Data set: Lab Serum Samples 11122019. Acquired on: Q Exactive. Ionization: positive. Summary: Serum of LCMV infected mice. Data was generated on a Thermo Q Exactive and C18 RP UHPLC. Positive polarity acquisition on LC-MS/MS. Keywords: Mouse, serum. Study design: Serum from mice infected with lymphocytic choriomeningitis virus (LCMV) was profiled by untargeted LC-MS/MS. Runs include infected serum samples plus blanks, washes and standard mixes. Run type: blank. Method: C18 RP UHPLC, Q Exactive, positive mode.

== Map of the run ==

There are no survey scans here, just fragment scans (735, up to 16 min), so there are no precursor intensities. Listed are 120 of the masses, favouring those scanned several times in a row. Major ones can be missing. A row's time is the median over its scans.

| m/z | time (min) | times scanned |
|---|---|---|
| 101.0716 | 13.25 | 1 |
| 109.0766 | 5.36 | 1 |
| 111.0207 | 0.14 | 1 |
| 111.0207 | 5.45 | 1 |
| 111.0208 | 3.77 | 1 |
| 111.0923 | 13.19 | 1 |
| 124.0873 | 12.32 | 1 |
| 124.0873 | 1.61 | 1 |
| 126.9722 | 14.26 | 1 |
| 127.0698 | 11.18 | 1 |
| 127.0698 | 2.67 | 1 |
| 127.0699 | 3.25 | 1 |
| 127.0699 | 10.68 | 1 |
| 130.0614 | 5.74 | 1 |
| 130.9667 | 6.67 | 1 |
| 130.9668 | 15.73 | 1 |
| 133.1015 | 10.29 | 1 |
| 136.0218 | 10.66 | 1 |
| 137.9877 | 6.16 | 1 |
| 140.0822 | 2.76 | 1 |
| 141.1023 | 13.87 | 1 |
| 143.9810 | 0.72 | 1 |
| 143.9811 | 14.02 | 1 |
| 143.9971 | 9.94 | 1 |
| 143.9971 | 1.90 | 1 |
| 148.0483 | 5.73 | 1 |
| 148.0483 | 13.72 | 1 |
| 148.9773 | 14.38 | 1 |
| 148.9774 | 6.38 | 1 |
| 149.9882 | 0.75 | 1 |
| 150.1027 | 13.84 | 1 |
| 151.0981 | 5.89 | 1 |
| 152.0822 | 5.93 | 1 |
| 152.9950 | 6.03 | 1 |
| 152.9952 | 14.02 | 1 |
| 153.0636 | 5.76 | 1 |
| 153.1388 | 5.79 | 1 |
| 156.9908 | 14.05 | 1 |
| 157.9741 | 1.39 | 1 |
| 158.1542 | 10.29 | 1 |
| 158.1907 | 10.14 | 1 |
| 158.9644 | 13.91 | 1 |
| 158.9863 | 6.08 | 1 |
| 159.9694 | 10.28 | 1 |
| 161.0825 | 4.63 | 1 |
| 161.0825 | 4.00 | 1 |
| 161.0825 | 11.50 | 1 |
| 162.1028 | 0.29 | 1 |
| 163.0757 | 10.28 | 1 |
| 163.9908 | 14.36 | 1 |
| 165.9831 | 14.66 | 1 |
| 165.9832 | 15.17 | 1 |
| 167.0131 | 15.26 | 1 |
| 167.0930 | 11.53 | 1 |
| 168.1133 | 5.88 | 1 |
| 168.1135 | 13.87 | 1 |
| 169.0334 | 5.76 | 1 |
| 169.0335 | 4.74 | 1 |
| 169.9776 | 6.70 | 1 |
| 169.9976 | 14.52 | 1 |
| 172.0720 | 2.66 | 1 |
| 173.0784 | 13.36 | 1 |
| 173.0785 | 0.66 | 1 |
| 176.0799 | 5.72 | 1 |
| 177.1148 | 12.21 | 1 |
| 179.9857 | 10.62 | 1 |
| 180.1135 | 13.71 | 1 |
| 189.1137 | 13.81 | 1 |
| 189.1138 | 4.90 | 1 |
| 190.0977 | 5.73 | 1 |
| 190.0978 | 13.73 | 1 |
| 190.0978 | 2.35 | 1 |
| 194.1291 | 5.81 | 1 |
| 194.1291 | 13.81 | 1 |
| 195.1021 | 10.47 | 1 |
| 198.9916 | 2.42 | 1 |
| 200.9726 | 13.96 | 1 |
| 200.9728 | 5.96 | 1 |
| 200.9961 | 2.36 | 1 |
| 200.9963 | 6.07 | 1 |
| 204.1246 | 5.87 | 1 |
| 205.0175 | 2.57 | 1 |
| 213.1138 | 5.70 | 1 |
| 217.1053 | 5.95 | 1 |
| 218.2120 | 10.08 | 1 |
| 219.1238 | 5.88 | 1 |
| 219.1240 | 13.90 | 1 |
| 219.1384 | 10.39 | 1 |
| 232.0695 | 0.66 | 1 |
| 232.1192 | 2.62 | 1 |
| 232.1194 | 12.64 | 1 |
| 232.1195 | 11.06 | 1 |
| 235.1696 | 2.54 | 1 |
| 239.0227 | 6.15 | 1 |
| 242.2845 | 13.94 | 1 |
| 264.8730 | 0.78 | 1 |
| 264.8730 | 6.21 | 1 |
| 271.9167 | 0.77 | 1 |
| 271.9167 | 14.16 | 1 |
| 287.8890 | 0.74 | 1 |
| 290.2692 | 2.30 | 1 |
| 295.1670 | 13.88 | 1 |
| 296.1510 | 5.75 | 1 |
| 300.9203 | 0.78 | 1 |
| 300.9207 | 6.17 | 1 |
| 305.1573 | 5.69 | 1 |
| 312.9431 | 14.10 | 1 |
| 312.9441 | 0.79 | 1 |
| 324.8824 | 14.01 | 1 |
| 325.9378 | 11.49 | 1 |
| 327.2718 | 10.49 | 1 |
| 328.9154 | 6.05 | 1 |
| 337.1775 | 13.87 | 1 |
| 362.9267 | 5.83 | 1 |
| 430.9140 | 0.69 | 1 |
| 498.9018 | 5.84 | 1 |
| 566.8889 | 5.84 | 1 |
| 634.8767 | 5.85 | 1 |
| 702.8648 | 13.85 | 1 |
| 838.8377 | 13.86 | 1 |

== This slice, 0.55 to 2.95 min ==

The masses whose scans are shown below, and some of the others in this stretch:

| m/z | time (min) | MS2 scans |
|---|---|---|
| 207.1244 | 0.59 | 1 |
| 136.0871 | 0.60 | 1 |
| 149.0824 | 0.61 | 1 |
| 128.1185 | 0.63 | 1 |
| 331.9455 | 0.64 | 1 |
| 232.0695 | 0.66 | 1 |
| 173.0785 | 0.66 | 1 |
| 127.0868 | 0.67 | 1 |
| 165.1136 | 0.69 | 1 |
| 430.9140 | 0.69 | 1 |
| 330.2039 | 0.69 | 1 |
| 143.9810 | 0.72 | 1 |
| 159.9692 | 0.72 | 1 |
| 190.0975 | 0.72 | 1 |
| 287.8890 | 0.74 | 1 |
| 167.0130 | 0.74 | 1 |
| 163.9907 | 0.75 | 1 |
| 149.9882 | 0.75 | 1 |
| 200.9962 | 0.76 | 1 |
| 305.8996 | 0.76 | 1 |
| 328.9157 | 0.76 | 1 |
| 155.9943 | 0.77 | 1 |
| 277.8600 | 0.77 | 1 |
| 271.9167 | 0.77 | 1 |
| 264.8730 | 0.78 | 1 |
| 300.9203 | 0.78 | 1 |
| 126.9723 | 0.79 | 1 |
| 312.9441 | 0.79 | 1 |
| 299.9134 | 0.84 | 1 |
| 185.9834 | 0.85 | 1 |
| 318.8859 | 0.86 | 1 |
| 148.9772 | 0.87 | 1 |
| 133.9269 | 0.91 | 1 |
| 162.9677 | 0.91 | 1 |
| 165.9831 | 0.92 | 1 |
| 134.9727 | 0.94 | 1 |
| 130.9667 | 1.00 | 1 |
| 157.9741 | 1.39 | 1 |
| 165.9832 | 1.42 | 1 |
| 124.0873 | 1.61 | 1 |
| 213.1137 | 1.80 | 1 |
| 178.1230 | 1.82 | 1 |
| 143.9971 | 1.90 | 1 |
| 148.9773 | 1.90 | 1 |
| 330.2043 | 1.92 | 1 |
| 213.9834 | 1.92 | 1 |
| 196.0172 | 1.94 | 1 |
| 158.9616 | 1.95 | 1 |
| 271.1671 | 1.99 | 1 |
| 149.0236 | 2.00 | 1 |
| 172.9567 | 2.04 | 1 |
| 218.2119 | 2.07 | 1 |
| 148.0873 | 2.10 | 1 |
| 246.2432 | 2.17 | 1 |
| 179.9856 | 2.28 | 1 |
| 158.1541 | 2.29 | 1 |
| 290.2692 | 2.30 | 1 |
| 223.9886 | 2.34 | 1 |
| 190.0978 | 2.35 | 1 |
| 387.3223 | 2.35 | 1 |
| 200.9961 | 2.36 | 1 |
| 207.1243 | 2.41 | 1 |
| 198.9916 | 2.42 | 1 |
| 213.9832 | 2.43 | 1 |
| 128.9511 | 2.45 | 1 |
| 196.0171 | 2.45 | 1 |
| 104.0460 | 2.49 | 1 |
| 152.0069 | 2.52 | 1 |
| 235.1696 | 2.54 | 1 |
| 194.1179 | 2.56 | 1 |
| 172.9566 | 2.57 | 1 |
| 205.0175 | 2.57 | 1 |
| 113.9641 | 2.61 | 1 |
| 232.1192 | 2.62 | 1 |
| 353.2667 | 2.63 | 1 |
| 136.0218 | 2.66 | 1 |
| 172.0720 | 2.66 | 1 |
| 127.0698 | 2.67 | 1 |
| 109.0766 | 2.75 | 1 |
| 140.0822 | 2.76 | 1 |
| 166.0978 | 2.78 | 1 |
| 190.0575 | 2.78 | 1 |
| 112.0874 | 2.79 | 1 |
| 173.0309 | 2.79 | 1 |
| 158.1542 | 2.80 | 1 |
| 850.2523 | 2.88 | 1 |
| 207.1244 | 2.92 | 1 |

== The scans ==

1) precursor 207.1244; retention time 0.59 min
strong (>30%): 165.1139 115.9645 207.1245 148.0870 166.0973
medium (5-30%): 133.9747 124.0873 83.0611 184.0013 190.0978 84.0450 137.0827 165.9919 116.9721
The ion is C10H15N4O+.
Fragment ions: 207.1245 = C10H15N4O+ precursor; 190.0978 = C10H12N3O+ (NH3 lost); 165.1139 = C8H13N4+ (C2H2O lost); 148.0870 = C8H10N3+ (C2H5NO lost); 137.0827 = C6H9N4+ (C4H6O lost); 124.0873 = C6H10N3+ (C4H5NO lost); 84.0450 = C4H6NO+ (C6H9N3 lost); 83.0611 = C4H7N2+ (C6H8N2O lost)

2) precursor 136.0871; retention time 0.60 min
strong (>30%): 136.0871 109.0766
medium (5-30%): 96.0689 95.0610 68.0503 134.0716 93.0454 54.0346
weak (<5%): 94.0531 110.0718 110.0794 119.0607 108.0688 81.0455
The ion is C7H10N3+.
Fragment ions: 136.0871 = C7H10N3+ precursor; 119.0607 = C7H7N2+ (NH3 lost); 110.0718 = C5H8N3+ (C2H2 lost); 109.0766 = C6H9N2+ (HCN lost); 95.0610 = C5H7N2+ (C2H3N lost); 94.0531 = C5H6N2+•; 93.0454 = C5H5N2+ (C2H5N lost); 81.0455 = C4H5N2+ (C3H5N lost); 68.0503 = C4H6N+ (C3H4N2 lost); 54.0346 = C3H4N+ (C4H6N2 lost)

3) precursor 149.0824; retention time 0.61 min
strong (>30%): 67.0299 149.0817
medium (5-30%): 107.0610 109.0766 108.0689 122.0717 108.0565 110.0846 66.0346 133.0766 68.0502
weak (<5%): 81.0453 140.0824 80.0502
The ion is C7H9N4+.
Fragment ions: 149.0817 = C7H9N4+ precursor; 122.0717 = C6H8N3+ (HCN lost); 109.0766 = C6H9N2+ (CN2 lost); 108.0689 = C6H8N2+•; 108.0565 = C5H6N3+ (C2H3N lost); 107.0610 = C6H7N2+ (CH2N2 lost); 81.0453 = C4H5N2+ (C3H4N2 lost); 68.0502 = C4H6N+ (C3H3N3 lost); 67.0299 = C3H3N2+ (C4H6N2 lost); 66.0346 = C4H4N+ (C3H5N3 lost)

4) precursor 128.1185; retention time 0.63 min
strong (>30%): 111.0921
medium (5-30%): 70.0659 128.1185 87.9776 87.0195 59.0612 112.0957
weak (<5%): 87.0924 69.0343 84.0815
The ion is C6H14N3+.
Possible structures for C6H13N3 [M+H]+ (probability): 6% (2-methyl-1,4,5,6-tetrahydropyrimidin-6-yl)methanamine, CC1=NCCC(CN)N1; 6% 3-(3-aminopropylamino)propanenitrile, N#CCCNCCCN; 88% something else
Fragment ions: 128.1185 = C6H14N3+ precursor; 111.0921 = C6H11N2+ (NH3 lost); 70.0659 = C4H8N+ (C2H6N2 lost); 59.0612 = C2H7N2+ (C4H7N lost)

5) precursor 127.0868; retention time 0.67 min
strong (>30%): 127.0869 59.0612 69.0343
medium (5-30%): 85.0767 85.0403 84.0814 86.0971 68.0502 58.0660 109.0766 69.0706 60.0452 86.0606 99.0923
Ion C6H11N2O+, likely [M+H]+ of C6H10N2O; structure open.
Possible structures for C6H10N2O [M+H]+ (probability): 27% 2,4-dimethyl-4,5-dihydro-1H-pyrimidin-6-one, CC1=NC(C)CC(=O)N1; 6% 2-methyl-1,4,5,6-tetrahydro-1,3-diazepin-7-one, CC1=NCCCC(=O)N1; 67% something else
Fragment ions: 127.0869 = C6H11N2O+ precursor; 109.0766 = C6H9N2+ (H2O lost); 99.0923 = C5H11N2+ (CO lost); 86.0606 = C4H8NO+ (C2H3N lost); 85.0767 = C4H9N2+ (C2H2O lost); 85.0403 = C3H5N2O+ (C3H6 lost); 84.0814 = C5H10N+ (HNCO lost); 69.0706 = C5H9+ (CH2N2O lost); 69.0343 = C4H5O+ (C2H6N2 lost); 68.0502 = C4H6N+ (C2H5NO lost); 60.0452 = C2H6NO+ (C4H5N lost); 59.0612 = C2H7N2+ (C4H4O lost); 58.0660 = C3H8N+ (C3H3NO lost)

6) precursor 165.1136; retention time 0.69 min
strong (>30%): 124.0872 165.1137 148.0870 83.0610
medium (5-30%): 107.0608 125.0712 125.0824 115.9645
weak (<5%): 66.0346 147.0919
The ion is C8H13N4+.
Fragment ions: 165.1137 = C8H13N4+ precursor; 148.0870 = C8H10N3+ (NH3 lost); 125.0824 = C5H9N4+ (C3H4 lost); 124.0872 = C6H10N3+ (C2H3N lost); 107.0608 = C6H7N2+ (C2H6N2 lost); 83.0610 = C4H7N2+ (C4H6N2 lost)

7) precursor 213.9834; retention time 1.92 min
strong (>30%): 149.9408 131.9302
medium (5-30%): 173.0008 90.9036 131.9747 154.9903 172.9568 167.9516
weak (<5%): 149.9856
Likely inorganic or metal-containing ion.

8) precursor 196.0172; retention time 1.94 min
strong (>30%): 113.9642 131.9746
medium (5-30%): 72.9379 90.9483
Likely inorganic or metal-containing ion.

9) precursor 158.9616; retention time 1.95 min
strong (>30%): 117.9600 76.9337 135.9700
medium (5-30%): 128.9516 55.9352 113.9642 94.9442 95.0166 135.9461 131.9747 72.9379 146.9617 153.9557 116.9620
Likely salt cluster ion.

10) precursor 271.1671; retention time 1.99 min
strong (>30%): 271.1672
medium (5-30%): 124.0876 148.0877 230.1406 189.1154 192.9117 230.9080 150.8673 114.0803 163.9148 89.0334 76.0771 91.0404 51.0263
Ion formula probably C14H19N6+. Another ion of the same compound would help confirm this.
Fragment ions: 271.1672 = C14H19N6+ precursor; 230.1406 = C12H16N5+ (C2H3N lost); 189.1154 = C10H13N4+ (C4H6N2 lost); 148.0877 = C8H10N3+ (C6H9N3 lost); 124.0876 = C6H10N3+ (C8H9N3 lost)

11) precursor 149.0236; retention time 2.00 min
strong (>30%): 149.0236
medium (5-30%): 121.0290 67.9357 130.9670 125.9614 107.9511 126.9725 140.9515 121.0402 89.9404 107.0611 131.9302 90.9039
The ion is C8H5O3+.

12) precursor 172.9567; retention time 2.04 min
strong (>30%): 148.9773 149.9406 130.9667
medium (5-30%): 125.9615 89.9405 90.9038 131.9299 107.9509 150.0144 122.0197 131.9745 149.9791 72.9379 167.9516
Likely inorganic or metal-containing ion.

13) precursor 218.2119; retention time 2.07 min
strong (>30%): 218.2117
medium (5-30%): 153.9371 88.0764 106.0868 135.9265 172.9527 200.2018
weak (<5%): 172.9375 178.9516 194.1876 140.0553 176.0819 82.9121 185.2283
The ion is C12H28NO2+.

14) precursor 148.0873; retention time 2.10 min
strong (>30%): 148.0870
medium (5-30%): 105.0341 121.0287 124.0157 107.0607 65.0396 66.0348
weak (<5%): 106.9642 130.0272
Ion formula probably C8H10N3+.

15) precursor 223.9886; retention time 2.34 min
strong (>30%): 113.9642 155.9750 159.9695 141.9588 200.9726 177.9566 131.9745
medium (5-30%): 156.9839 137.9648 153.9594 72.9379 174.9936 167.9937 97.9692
Likely inorganic or metal-containing ion.

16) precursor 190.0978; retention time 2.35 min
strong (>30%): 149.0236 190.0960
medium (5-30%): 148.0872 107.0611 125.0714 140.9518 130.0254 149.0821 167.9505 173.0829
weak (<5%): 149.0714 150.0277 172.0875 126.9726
Ion formula probably C10H12N3O+. A better scan would help confirm this. Some main peaks are unassigned, so the spectrum may be mixed.

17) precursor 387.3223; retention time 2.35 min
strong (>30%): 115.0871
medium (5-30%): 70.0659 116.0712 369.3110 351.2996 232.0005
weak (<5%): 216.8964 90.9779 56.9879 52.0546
[M+H]+ of C21H42N2O4; probably 3-hydroxyhexadecanoyl ornithine, CCCCCCCCCCCCCC(O)CC(=O)NC(CCCN)C(=O)O or a near isomer. Class: Carboxylic acids and derivatives.
Possible structures for C21H42N2O4 [M+H]+ (probability): 28% 3-hydroxyhexadecanoyl ornithine, CCCCCCCCCCCCCC(O)CC(=O)NC(CCCN)C(=O)O; 72% something else
Fragment ions: 116.0712 = C5H10NO2+; 115.0871 = C5H11N2O+; 70.0659 = C4H8N+

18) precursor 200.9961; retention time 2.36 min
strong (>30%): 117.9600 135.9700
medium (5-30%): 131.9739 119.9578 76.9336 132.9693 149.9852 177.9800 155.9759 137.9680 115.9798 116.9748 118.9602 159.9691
Likely inorganic or metal-containing ion.

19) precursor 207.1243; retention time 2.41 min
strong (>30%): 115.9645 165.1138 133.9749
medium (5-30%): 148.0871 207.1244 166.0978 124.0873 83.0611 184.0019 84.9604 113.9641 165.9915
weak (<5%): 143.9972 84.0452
The ion is C10H15N4O+. Another ion of the same compound would help confirm this.

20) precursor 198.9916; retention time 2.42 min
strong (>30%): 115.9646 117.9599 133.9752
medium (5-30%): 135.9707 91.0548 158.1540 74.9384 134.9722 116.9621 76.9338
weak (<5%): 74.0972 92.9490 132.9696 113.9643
Likely inorganic or metal-containing ion.

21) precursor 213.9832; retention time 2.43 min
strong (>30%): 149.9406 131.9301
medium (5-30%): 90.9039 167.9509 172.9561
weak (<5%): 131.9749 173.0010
Likely inorganic or metal-containing ion.

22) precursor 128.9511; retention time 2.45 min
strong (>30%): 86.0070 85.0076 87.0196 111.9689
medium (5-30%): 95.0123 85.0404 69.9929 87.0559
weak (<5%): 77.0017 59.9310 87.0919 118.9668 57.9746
No confident match or formula.

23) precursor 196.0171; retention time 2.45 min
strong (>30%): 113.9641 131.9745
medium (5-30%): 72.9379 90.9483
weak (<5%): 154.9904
Likely inorganic or metal-containing ion.

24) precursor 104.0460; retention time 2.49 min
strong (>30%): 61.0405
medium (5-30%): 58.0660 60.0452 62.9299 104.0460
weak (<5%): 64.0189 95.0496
The ion is C2H6N3O2+.

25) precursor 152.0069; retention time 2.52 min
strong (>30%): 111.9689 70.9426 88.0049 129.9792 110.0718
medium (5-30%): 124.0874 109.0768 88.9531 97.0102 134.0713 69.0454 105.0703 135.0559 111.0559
No confident match or formula.

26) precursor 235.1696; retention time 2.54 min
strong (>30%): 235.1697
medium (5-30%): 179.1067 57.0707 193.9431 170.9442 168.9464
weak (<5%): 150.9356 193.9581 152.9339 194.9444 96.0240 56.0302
Tentatively 3,5-Ditert-butyl-4-hydroxybenzaldehyde, CC(C)(C)c1cc(C=O)cc(C(C)(C)C)c1O (C15H22O2, [M+H]+).

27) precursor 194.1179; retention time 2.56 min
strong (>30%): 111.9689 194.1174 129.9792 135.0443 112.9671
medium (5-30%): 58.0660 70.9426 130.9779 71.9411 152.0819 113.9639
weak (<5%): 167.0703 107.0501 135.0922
Ion C11H16NO2+, likely [M]+ of C11H16NO2; structure open. Some main peaks are unassigned, so the spectrum may be mixed.

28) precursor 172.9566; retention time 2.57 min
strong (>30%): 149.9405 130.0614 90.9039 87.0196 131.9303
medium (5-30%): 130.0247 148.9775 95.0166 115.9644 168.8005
Likely inorganic or metal-containing ion.

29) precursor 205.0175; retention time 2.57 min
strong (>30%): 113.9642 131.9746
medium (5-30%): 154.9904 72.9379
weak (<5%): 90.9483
Likely inorganic or metal-containing ion.

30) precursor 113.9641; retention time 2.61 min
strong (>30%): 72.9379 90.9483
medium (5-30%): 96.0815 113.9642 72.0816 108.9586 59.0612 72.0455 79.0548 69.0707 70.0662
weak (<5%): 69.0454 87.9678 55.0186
Reads as iron adduct ion (FeC2H4NO+).

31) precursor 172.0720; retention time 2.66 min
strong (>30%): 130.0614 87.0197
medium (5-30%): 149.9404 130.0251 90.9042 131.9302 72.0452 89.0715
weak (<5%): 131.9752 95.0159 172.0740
Ion C6H10N3O3+, likely [M+H]+ of C6H9N3O3; structure open.
Fragment ions: 172.0740 = C6H10N3O3+ precursor; 130.0614 = C4H8N3O2+ (C2H2O lost); 130.0251 = C3H4N3O3+ (C3H6 lost); 89.0715 = C3H9N2O+ (C3HNO2 lost); 87.0197 = C2H3N2O2+ (C4H7NO lost); 72.0452 = C3H6NO+ (C3H4N2O2 lost)

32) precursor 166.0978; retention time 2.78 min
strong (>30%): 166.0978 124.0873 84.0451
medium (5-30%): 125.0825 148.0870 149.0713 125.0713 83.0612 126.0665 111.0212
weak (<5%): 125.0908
The ion is C8H12N3O+.
Fragment ions: 166.0978 = C8H12N3O+ precursor; 149.0713 = C8H9N2O+ (NH3 lost); 148.0870 = C8H10N3+ (H2O lost); 126.0665 = C5H8N3O+ (C3H4 lost); 125.0713 = C6H9N2O+ (C2H3N lost); 124.0873 = C6H10N3+ (C2H2O lost); 84.0451 = C4H6NO+ (C4H6N2 lost); 83.0612 = C4H7N2+ (C4H5NO lost)

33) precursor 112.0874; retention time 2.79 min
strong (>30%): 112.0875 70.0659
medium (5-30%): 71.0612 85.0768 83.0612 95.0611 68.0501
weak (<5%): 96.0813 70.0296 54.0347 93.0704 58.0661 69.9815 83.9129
The ion is C5H10N3+.
Fragment ions: 112.0875 = C5H10N3+ precursor; 95.0611 = C5H7N2+ (NH3 lost); 85.0768 = C4H9N2+ (HCN lost); 83.0612 = C4H7N2+ (CH3N lost); 71.0612 = C3H7N2+ (C2H3N lost); 70.0659 = C4H8N+ (CH2N2 lost); 68.0501 = C4H6N+ (CH4N2 lost); 58.0661 = C3H8N+ (C2H2N2 lost); 54.0347 = C3H4N+ (C2H6N2 lost)

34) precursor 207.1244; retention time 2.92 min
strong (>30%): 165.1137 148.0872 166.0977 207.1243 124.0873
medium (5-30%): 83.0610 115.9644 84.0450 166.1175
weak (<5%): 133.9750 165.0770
The ion is C10H15N4O+.
Fragment ions: 207.1243 = C10H15N4O+ precursor; 166.0977 = C8H12N3O+ (C2H3N lost); 165.1137 = C8H13N4+ (C2H2O lost); 148.0872 = C8H10N3+ (C2H5NO lost); 124.0873 = C6H10N3+ (C4H5NO lost); 84.0450 = C4H6NO+ (C6H9N3 lost); 83.0610 = C4H7N2+ (C6H8N2O lost)

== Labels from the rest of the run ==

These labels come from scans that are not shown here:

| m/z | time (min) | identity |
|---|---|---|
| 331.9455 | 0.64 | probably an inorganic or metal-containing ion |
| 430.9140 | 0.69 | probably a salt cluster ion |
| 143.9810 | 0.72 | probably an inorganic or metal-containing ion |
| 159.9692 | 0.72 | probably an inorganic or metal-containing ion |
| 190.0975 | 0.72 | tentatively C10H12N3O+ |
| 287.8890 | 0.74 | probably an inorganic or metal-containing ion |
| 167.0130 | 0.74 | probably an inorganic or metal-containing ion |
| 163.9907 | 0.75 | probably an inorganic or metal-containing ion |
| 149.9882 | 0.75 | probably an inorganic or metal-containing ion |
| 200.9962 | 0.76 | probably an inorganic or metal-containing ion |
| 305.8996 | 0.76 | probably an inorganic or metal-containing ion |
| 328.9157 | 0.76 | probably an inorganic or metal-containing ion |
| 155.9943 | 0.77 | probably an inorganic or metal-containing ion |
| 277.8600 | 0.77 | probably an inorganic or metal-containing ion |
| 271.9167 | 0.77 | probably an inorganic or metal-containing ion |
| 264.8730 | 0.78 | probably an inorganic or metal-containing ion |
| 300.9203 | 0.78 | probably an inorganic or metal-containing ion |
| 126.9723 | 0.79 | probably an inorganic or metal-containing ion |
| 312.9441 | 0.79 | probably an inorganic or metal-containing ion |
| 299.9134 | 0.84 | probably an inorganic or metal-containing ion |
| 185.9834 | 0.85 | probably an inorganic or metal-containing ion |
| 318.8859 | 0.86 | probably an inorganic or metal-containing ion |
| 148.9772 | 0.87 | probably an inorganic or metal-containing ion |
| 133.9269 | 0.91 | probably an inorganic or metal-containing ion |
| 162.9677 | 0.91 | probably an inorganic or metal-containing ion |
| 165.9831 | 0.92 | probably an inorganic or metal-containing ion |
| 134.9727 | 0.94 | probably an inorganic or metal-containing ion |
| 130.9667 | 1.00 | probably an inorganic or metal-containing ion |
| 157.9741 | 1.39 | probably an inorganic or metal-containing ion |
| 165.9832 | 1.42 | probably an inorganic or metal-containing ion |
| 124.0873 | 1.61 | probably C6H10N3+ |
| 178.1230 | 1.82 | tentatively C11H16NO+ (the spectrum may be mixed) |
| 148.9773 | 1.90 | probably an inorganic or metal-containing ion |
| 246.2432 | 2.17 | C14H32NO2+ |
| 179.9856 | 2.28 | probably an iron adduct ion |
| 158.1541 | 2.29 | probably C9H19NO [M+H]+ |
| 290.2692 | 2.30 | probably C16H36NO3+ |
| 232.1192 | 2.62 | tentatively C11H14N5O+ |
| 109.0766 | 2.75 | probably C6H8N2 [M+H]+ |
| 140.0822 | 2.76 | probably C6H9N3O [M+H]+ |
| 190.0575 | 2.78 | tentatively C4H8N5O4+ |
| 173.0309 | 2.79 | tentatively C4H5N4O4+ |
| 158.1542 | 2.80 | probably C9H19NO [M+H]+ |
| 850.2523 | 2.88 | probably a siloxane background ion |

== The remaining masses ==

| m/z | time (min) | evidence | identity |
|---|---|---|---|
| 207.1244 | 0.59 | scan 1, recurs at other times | C10H15N4O+ (perhaps background, or a peak's tail) |
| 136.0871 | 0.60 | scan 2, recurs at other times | C7H10N3+ (perhaps background, or a peak's tail) |
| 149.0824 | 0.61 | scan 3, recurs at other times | C7H9N4+ (perhaps background, or a peak's tail) |
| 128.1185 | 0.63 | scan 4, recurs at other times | C6H14N3+ (perhaps background, or a peak's tail) |
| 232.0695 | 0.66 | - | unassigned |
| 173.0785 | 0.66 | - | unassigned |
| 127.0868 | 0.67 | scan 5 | probably C6H10N2O [M+H]+ |
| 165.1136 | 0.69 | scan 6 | C8H13N4+ |
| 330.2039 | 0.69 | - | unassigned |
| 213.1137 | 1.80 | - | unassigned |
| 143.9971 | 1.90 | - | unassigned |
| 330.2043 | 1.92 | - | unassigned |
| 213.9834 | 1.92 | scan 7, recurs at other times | probably an inorganic or metal-containing ion (perhaps background, or a peak's tail) |
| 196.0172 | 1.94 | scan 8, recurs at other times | probably an inorganic or metal-containing ion (perhaps background, or a peak's tail) |
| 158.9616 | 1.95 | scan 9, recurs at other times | probably a salt cluster ion (perhaps background, or a peak's tail) |
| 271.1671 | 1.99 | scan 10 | tentatively C14H19N6+ |
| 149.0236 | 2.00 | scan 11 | probably C8H5O3+ |
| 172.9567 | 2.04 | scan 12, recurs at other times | probably an inorganic or metal-containing ion (perhaps background, or a peak's tail) |
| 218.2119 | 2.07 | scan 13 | probably C12H28NO2+ |
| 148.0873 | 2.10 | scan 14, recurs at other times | tentatively C8H10N3+ (perhaps background, or a peak's tail) |
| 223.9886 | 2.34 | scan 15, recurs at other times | probably an inorganic or metal-containing ion (perhaps background, or a peak's tail) |
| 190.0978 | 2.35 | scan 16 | tentatively C10H12N3O+ (the spectrum may be mixed) |
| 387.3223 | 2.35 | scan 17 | likely 3-hydroxyhexadecanoyl ornithine or an isomer, C21H42N2O4 [M+H]+ |
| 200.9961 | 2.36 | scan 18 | probably an inorganic or metal-containing ion |
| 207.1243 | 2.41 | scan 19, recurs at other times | probably C10H15N4O+ (perhaps background, or a peak's tail) |
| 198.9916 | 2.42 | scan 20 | probably an inorganic or metal-containing ion |
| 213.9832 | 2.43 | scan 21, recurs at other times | probably an inorganic or metal-containing ion (perhaps background, or a peak's tail) |
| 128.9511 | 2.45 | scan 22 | unassigned |
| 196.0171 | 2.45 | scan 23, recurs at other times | probably an inorganic or metal-containing ion (perhaps background, or a peak's tail) |
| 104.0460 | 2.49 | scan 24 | C2H6N3O2+ |
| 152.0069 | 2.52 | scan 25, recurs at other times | unassigned (perhaps background, or a peak's tail) |
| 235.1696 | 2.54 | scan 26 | tentatively 3,5-Ditert-butyl-4-hydroxybenzaldehyde, C15H22O2 [M+H]+, usually a lab contaminant |
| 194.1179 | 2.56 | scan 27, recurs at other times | probably C11H16NO2 [M]+ (the spectrum may be mixed) (perhaps background, or a peak's tail) |
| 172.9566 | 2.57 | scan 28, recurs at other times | probably an inorganic or metal-containing ion (perhaps background, or a peak's tail) |
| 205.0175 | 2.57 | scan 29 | probably an inorganic or metal-containing ion |
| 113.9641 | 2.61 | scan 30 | probably an iron adduct ion |
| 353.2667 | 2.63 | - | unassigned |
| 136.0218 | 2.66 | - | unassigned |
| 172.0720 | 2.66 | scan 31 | probably C6H9N3O3 [M+H]+ |
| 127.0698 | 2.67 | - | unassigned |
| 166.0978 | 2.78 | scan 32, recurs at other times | C8H12N3O+ (perhaps background, or a peak's tail) |
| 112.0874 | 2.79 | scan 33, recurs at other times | C5H10N3+ (perhaps background, or a peak's tail) |
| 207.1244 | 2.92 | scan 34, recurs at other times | C10H15N4O+ (perhaps background, or a peak's tail) |